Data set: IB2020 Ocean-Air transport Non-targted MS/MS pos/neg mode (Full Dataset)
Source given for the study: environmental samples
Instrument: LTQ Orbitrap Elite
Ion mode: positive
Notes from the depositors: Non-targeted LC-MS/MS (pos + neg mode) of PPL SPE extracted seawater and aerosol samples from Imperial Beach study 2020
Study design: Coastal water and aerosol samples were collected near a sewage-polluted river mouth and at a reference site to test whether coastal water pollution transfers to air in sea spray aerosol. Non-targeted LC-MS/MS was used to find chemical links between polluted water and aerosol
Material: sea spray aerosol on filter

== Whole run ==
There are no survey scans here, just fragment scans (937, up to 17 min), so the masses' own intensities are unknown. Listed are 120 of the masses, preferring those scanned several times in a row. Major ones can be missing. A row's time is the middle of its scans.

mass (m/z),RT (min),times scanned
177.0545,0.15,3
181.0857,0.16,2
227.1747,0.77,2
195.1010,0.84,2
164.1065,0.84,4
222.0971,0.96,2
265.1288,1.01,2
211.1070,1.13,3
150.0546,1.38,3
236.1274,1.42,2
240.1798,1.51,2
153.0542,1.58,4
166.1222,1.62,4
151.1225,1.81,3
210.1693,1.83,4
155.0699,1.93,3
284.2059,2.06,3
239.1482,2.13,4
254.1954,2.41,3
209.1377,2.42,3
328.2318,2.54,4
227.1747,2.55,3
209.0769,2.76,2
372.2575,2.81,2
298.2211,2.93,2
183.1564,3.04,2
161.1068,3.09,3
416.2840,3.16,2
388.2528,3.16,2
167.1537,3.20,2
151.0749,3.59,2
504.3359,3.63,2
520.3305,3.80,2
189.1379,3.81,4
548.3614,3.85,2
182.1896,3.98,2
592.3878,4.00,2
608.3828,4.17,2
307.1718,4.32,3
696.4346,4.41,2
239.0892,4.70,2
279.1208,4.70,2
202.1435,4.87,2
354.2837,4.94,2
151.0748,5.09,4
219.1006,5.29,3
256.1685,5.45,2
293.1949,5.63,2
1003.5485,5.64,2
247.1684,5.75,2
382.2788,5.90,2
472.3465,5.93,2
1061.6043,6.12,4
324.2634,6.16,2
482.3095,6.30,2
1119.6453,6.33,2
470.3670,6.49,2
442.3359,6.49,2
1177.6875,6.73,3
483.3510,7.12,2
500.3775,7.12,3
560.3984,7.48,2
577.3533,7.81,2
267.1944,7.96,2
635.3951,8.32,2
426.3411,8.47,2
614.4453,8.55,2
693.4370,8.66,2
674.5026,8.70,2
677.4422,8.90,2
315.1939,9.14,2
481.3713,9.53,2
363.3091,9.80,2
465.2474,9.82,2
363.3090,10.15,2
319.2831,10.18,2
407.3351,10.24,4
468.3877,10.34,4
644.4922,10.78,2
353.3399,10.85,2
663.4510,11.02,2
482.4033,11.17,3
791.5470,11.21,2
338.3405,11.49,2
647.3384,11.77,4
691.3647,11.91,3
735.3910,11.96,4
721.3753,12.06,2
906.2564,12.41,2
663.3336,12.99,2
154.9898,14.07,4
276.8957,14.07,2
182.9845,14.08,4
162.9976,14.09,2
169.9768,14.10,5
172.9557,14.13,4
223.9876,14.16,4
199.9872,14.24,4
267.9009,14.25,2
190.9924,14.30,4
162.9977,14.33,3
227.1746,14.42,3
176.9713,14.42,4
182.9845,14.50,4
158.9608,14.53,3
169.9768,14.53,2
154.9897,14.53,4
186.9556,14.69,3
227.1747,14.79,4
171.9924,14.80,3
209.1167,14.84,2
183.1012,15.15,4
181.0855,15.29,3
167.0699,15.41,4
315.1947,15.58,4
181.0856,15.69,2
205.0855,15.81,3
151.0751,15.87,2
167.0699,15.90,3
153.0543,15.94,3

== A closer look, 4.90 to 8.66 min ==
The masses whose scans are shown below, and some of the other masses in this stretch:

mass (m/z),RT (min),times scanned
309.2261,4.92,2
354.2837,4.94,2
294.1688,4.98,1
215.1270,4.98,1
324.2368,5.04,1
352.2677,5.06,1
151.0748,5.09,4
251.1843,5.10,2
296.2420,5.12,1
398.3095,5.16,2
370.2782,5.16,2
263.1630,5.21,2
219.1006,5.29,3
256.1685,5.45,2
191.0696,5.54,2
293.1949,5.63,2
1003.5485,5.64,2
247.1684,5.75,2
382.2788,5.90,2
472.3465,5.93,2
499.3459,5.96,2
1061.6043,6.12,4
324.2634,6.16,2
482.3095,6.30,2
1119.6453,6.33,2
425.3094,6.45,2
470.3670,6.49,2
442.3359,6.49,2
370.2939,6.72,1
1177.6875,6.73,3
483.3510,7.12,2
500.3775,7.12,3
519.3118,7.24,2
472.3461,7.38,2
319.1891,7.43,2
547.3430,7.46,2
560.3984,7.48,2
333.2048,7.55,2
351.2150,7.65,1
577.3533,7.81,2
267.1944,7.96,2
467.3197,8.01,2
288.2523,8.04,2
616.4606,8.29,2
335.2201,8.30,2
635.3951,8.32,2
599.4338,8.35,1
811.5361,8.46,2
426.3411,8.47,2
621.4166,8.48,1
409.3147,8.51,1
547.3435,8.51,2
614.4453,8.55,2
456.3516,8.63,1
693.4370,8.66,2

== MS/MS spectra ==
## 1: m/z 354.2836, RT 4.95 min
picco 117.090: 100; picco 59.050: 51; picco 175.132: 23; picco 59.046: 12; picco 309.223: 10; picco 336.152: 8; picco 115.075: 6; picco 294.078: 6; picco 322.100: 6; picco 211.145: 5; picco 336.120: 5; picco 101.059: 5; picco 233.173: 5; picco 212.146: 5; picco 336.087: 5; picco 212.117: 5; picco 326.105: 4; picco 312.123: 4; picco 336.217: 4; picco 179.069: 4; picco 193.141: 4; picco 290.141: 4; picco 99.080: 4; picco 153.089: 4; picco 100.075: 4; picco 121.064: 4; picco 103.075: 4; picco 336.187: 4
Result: Ion C17H40NO6+, likely [M+NH4]+ of C17H36O6; structure open. A better scan would help confirm this.
Ranked candidates for C17H36O6 [M+NH4]+:
  CCOCC(C)OCC(C)OCC(C)OCC(C)OCC(C)O 0.15
  CCOC(C)COC(C)COC(C)COC(C)COC(C)CO 0.11
  something else 0.74
Assigned peaks:
  59.050 = C3H7O+
  99.080 = C6H11O+
  101.059 = C5H9O2+
  115.075 = C6H11O2+
  117.090 = C6H13O2+
  175.132 = C9H19O3+

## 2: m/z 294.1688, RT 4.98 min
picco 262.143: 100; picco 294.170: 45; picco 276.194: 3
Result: The ion is C16H24NO4+.
Assigned peaks:
  262.143 = C15H20NO3+ loss of CH4O
  294.170 = C16H24NO4+ (precursor)

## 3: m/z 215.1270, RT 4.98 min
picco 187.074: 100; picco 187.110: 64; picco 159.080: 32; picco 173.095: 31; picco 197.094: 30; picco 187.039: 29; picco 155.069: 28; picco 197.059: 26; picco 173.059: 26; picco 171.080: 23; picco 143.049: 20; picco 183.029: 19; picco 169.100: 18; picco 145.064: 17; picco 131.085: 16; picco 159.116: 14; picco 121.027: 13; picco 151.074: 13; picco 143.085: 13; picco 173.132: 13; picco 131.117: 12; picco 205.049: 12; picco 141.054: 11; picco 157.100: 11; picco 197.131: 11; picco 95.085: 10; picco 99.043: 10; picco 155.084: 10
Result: The ion is C11H19O4+. Another ion of the same compound would help confirm this.

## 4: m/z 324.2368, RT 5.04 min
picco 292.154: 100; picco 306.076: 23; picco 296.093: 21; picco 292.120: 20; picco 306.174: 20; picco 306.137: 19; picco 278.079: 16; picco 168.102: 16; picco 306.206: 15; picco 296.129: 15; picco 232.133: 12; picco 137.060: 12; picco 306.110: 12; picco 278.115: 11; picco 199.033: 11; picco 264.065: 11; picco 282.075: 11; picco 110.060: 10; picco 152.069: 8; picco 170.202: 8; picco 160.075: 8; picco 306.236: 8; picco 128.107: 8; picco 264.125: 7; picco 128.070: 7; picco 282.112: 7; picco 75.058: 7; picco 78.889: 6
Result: Ion formula probably C15H34NO6+. Another ion of the same compound would help confirm this.

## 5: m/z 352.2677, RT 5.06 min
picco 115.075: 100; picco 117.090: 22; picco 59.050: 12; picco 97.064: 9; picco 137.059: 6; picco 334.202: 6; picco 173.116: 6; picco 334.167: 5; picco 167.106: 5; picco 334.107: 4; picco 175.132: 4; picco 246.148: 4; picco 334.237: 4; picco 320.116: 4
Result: Ion C17H38NO6+, likely [M+NH4]+ of C17H34O6; structure open.
Assigned peaks:
  59.050 = C3H7O+
  97.064 = C6H9O+
  115.075 = C6H11O2+
  117.090 = C6H13O2+
  137.059 = C8H9O2+
  167.106 = C10H15O2+
  173.116 = C9H17O3+
  175.132 = C9H19O3+

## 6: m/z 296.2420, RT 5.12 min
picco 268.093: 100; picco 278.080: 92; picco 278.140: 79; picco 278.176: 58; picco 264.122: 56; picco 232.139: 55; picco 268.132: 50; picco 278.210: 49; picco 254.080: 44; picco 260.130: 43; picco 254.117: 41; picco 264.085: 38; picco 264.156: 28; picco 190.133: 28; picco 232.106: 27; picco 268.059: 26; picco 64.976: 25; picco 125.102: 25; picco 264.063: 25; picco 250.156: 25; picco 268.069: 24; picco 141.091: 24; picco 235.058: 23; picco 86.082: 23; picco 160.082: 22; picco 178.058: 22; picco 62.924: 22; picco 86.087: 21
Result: The ion is C14H34NO5+. A better scan would help confirm this.

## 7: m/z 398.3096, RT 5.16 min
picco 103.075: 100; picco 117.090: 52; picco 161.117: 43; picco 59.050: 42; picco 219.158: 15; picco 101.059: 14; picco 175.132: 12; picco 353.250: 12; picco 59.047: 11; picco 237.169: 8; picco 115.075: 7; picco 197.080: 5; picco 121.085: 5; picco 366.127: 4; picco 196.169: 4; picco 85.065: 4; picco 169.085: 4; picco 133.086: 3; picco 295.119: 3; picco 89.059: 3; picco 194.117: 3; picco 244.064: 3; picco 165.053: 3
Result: Ion C19H44NO7+, likely [M+NH4]+ of C19H40O7; structure open.
Assigned peaks:
  59.050 = C3H7O+
  101.059 = C5H9O2+
  103.075 = C5H11O2+
  115.075 = C6H11O2+
  117.090 = C6H13O2+
  121.085 = C5H13O3+
  161.117 = C8H17O3+
  175.132 = C9H19O3+
  196.169 = C12H22NO+
  237.169 = C11H25O5+

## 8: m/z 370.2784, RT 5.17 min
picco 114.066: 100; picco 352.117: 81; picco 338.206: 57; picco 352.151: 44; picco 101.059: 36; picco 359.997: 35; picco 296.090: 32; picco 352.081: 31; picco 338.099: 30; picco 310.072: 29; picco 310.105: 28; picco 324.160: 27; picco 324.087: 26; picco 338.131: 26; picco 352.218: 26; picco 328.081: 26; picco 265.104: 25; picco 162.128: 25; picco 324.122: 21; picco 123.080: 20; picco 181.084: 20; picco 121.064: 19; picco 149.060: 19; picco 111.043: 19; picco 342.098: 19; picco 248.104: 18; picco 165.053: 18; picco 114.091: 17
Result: Ion formula probably C17H40NO7+. Another ion of the same compound would help confirm this.

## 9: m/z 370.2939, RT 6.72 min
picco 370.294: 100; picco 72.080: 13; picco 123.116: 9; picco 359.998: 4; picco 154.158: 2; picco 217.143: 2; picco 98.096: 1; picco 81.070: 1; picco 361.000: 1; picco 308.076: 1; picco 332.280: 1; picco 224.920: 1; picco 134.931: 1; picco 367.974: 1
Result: The ion is C21H40NO4+.
Assigned peaks:
  72.080 = C4H10N+
  81.070 = C6H9+
  98.096 = C6H12N+
  123.116 = C9H15+
  154.158 = C10H20N+
  217.143 = C11H21O4+
  370.294 = C21H40NO4+ (precursor)

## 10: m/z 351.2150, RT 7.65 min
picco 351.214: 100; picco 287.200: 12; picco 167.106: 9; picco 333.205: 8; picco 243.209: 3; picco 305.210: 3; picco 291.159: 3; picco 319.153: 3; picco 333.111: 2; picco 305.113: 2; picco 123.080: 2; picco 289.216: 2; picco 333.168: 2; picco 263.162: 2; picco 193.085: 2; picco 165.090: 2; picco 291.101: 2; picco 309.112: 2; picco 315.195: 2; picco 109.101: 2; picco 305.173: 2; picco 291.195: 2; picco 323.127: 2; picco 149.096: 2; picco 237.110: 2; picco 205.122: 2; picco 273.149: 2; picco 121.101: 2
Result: The ion is C20H31O5+.
Assigned peaks:
  109.101 = C8H13+
  121.101 = C9H13+
  123.080 = C8H11O+
  149.096 = C10H13O+
  165.090 = C10H13O2+
  167.106 = C10H15O2+
  193.085 = C11H13O3+
  205.122 = C13H17O2+
  237.110 = C13H17O4+
  243.209 = C18H27+
  263.162 = C16H23O3+ loss of C4H8O2
  287.200 = C19H27O2+ loss of CH2O2 + H2O
  291.195 = C18H27O3+ loss of C2H4O2
  305.173 = C18H25O4+ loss of C2H6O
  305.210 = C19H29O3+ loss of CH2O2
  333.205 = C20H29O4+ loss of H2O
  351.214 = C20H31O5+ (precursor)

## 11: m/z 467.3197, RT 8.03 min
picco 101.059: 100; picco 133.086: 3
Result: The ion is C23H47O9+.
Assigned peaks:
  101.059 = C5H9O2+

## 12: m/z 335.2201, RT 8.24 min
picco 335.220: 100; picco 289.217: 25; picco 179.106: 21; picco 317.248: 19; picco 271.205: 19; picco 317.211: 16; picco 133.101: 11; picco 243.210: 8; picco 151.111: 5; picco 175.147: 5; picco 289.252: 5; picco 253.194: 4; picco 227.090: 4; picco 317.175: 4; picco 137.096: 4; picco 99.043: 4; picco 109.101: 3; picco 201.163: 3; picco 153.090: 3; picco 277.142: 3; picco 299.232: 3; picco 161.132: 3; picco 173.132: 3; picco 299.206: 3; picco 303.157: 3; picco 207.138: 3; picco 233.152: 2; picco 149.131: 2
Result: The ion is C20H31O4+.
Assigned peaks:
  99.043 = C5H7O2+
  109.101 = C8H13+
  133.101 = C10H13+
  137.096 = C9H13O+
  149.131 = C11H17+
  151.111 = C10H15O+
  153.090 = C9H13O2+
  161.132 = C12H17+
  173.132 = C13H17+
  175.147 = C13H19+
  179.106 = C11H15O2+
  201.163 = C15H21+
  207.138 = C13H19O2+
  233.152 = C15H21O2+
  243.210 = C18H27+ loss of C2H4O4
  253.194 = C19H25+
  271.205 = C19H27O+ loss of CH2O2 + H2O
  277.142 = C16H21O4+ loss of C4H10
  335.220 = C20H31O4+ (precursor)

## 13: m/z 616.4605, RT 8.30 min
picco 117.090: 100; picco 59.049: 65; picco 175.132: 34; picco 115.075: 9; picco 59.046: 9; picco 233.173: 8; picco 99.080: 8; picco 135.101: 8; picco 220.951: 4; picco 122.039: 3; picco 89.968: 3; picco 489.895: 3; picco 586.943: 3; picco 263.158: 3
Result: [M+NH4]+ of C30H62O11; best candidate, uncertain: PPG (10), CC(O)COC(C)COC(C)COC(C)COC(C)COC(C)COC(C)COC(C)COC(C)COC(C)CO. Class: Organooxygen compounds.
Ranked candidates for C30H62O11 [M+NH4]+:
  PPG (10), CC(O)COC(C)COC(C)COC(C)COC(C)COC(C)COC(C)COC(C)COC(C)COC(C)CO 0.65
  CC(O)COC(C)COC(C)COC(C)COC(C)COCC(C)OCC(C)OCC(C)OCC(C)OCC(C)O 0.07
  something else 0.28
Assigned peaks:
  59.049 = C3H7O+
  99.080 = C6H11O+
  115.075 = C6H11O2+
  117.090 = C6H13O2+
  135.101 = C6H15O3+
  175.132 = C9H19O3+
  233.173 = C12H25O4+

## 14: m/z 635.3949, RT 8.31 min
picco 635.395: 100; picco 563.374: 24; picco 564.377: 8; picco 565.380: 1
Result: Ion C30H60NaO12+, likely [M+Na]+ of C30H60O12; structure open. Another ion of the same compound would help confirm this.
Assigned peaks:
  563.374 = C27H56NaO10+ loss of C3H4O2
  635.395 = C30H60NaO12+ (precursor)

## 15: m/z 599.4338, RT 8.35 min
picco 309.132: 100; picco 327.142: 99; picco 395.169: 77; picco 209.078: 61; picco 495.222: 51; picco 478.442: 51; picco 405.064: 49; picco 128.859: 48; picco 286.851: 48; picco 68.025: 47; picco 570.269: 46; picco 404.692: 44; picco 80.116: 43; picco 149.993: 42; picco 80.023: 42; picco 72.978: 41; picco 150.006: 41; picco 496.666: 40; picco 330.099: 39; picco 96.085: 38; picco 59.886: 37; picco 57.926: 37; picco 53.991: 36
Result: Ion formula probably C30H63O11+. A better scan would help confirm this.

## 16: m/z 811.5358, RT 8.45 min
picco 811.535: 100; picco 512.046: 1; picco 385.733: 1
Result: Ion formula probably C39H80NaO15+. Another ion of the same compound would help confirm this.

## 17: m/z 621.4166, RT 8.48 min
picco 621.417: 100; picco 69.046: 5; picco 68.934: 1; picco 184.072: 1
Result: The ion is C30H62NaO11+. Another ion of the same compound would help confirm this.

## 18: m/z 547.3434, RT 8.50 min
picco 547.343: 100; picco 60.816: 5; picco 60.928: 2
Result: Ion formula probably C26H52NaO10+. Another ion of the same compound would help confirm this.

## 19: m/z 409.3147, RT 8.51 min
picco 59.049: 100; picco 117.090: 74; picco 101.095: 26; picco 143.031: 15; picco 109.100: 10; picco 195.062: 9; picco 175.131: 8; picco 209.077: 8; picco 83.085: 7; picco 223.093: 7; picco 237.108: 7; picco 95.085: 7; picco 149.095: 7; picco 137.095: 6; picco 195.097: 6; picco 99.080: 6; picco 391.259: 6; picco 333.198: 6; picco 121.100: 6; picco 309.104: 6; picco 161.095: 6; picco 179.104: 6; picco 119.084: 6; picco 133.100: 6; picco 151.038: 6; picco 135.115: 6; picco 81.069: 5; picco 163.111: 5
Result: Ion formula probably C21H45O7+.
Ranked candidates for C21H44O7 [M+H]+:
  CC(O)COC(C)COC(C)COC(C)COC(C)COC(C)COC(C)C (in silico) 0.07
  CC(C)OC(C)COC(C)COC(C)COC(C)COC(C)COC(C)CO 0.06
  something else 0.87
Assigned peaks:
  59.049 = C3H7O+
  81.069 = C6H9+
  83.085 = C6H11+
  95.085 = C7H11+
  99.080 = C6H11O+
  101.095 = C6H13O+
  109.100 = C8H13+
  117.090 = C6H13O2+
  119.084 = C9H11+
  121.100 = C9H13+
  135.115 = C10H15+
  137.095 = C9H13O+
  149.095 = C10H13O+
  161.095 = C11H13O+
  163.111 = C11H15O+
  175.131 = C9H19O3+

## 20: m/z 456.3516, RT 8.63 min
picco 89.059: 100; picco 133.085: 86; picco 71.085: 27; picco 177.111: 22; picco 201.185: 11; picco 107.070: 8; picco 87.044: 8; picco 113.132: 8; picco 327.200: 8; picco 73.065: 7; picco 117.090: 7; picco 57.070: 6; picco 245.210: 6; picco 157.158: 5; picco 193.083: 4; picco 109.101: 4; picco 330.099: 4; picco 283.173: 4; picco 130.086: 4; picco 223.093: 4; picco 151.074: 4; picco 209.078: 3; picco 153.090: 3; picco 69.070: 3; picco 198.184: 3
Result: Ion C22H50NO8+, likely [M+NH4]+ of C22H46O8; structure open.
Ranked candidates for C22H46O8 [M+NH4]+:
  CCCCCCCCOCCOCCOCCOCCOCCOCCOCCO 0.47
  CCCCC(CC)COCCOCCOCCOCCOCCOCCOCCO 0.09
  something else 0.44
Assigned peaks:
  57.070 = C4H9+
  71.085 = C5H11+
  73.065 = C4H9O+
  87.044 = C4H7O2+
  89.059 = C4H9O2+
  107.070 = C4H11O3+
  109.101 = C8H13+
  113.132 = C8H17+
  117.090 = C6H13O2+
  133.085 = C6H13O3+
  157.158 = C10H21O+
  177.111 = C8H17O4+
  201.185 = C12H25O2+
  245.210 = C14H29O3+
  327.200 = C14H31O8+

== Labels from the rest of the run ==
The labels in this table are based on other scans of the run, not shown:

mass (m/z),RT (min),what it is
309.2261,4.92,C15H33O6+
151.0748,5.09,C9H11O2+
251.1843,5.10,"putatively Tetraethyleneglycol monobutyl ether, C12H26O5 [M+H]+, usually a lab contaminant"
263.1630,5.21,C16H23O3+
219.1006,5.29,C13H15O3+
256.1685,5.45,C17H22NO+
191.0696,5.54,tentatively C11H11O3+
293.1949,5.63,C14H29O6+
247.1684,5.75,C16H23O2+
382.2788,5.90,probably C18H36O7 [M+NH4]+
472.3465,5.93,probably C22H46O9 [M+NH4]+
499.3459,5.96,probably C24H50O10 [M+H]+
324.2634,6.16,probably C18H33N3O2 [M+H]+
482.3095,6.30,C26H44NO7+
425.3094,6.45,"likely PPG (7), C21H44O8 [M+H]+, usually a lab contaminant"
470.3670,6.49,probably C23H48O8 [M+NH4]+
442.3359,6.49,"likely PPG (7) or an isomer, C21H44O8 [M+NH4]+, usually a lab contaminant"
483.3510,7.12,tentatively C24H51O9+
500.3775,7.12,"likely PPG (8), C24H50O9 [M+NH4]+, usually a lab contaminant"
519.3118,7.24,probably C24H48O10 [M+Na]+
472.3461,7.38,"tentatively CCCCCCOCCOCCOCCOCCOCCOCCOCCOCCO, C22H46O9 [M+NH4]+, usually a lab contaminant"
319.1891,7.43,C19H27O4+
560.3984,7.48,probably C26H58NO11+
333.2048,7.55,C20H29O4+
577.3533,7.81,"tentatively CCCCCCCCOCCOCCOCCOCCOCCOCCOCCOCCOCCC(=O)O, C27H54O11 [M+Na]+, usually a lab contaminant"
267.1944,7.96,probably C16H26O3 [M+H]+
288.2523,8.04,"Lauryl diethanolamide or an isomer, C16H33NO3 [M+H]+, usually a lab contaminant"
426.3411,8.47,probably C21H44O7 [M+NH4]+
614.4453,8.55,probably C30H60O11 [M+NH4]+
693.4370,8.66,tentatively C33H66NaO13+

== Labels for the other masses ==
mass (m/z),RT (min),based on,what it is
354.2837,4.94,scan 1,probably C17H36O6 [M+NH4]+
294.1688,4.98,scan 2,C16H24NO4+
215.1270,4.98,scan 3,probably C11H19O4+
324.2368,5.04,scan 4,tentatively C15H34NO6+
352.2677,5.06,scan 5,probably C17H34O6 [M+NH4]+
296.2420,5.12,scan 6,probably C14H34NO5+
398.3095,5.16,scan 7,probably C19H40O7 [M+NH4]+
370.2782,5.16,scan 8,tentatively C17H40NO7+
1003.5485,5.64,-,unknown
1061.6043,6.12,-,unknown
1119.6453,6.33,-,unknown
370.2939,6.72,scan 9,C21H40NO4+
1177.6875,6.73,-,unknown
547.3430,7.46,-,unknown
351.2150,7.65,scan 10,C20H31O5+
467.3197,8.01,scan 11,C23H47O9+
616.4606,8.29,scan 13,"tentatively PPG (10), C30H62O11 [M+NH4]+, usually a lab contaminant"
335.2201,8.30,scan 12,C20H31O4+
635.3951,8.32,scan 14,probably C30H60O12 [M+Na]+
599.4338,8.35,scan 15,tentatively C30H63O11+
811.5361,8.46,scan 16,tentatively C39H80NaO15+
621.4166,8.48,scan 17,probably C30H62NaO11+
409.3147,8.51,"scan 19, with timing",probably [M+H]+ of the molecule that gives 426.3411 (C21H44O7)
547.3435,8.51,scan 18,tentatively C26H52NaO10+
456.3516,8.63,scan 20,probably C22H46O8 [M+NH4]+

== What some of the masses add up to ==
- At 8.47 min, 2 masses probably come from one molecule, C21H44O7: 426.3411 [M+NH4]+ and 409.3147 [M+H]+.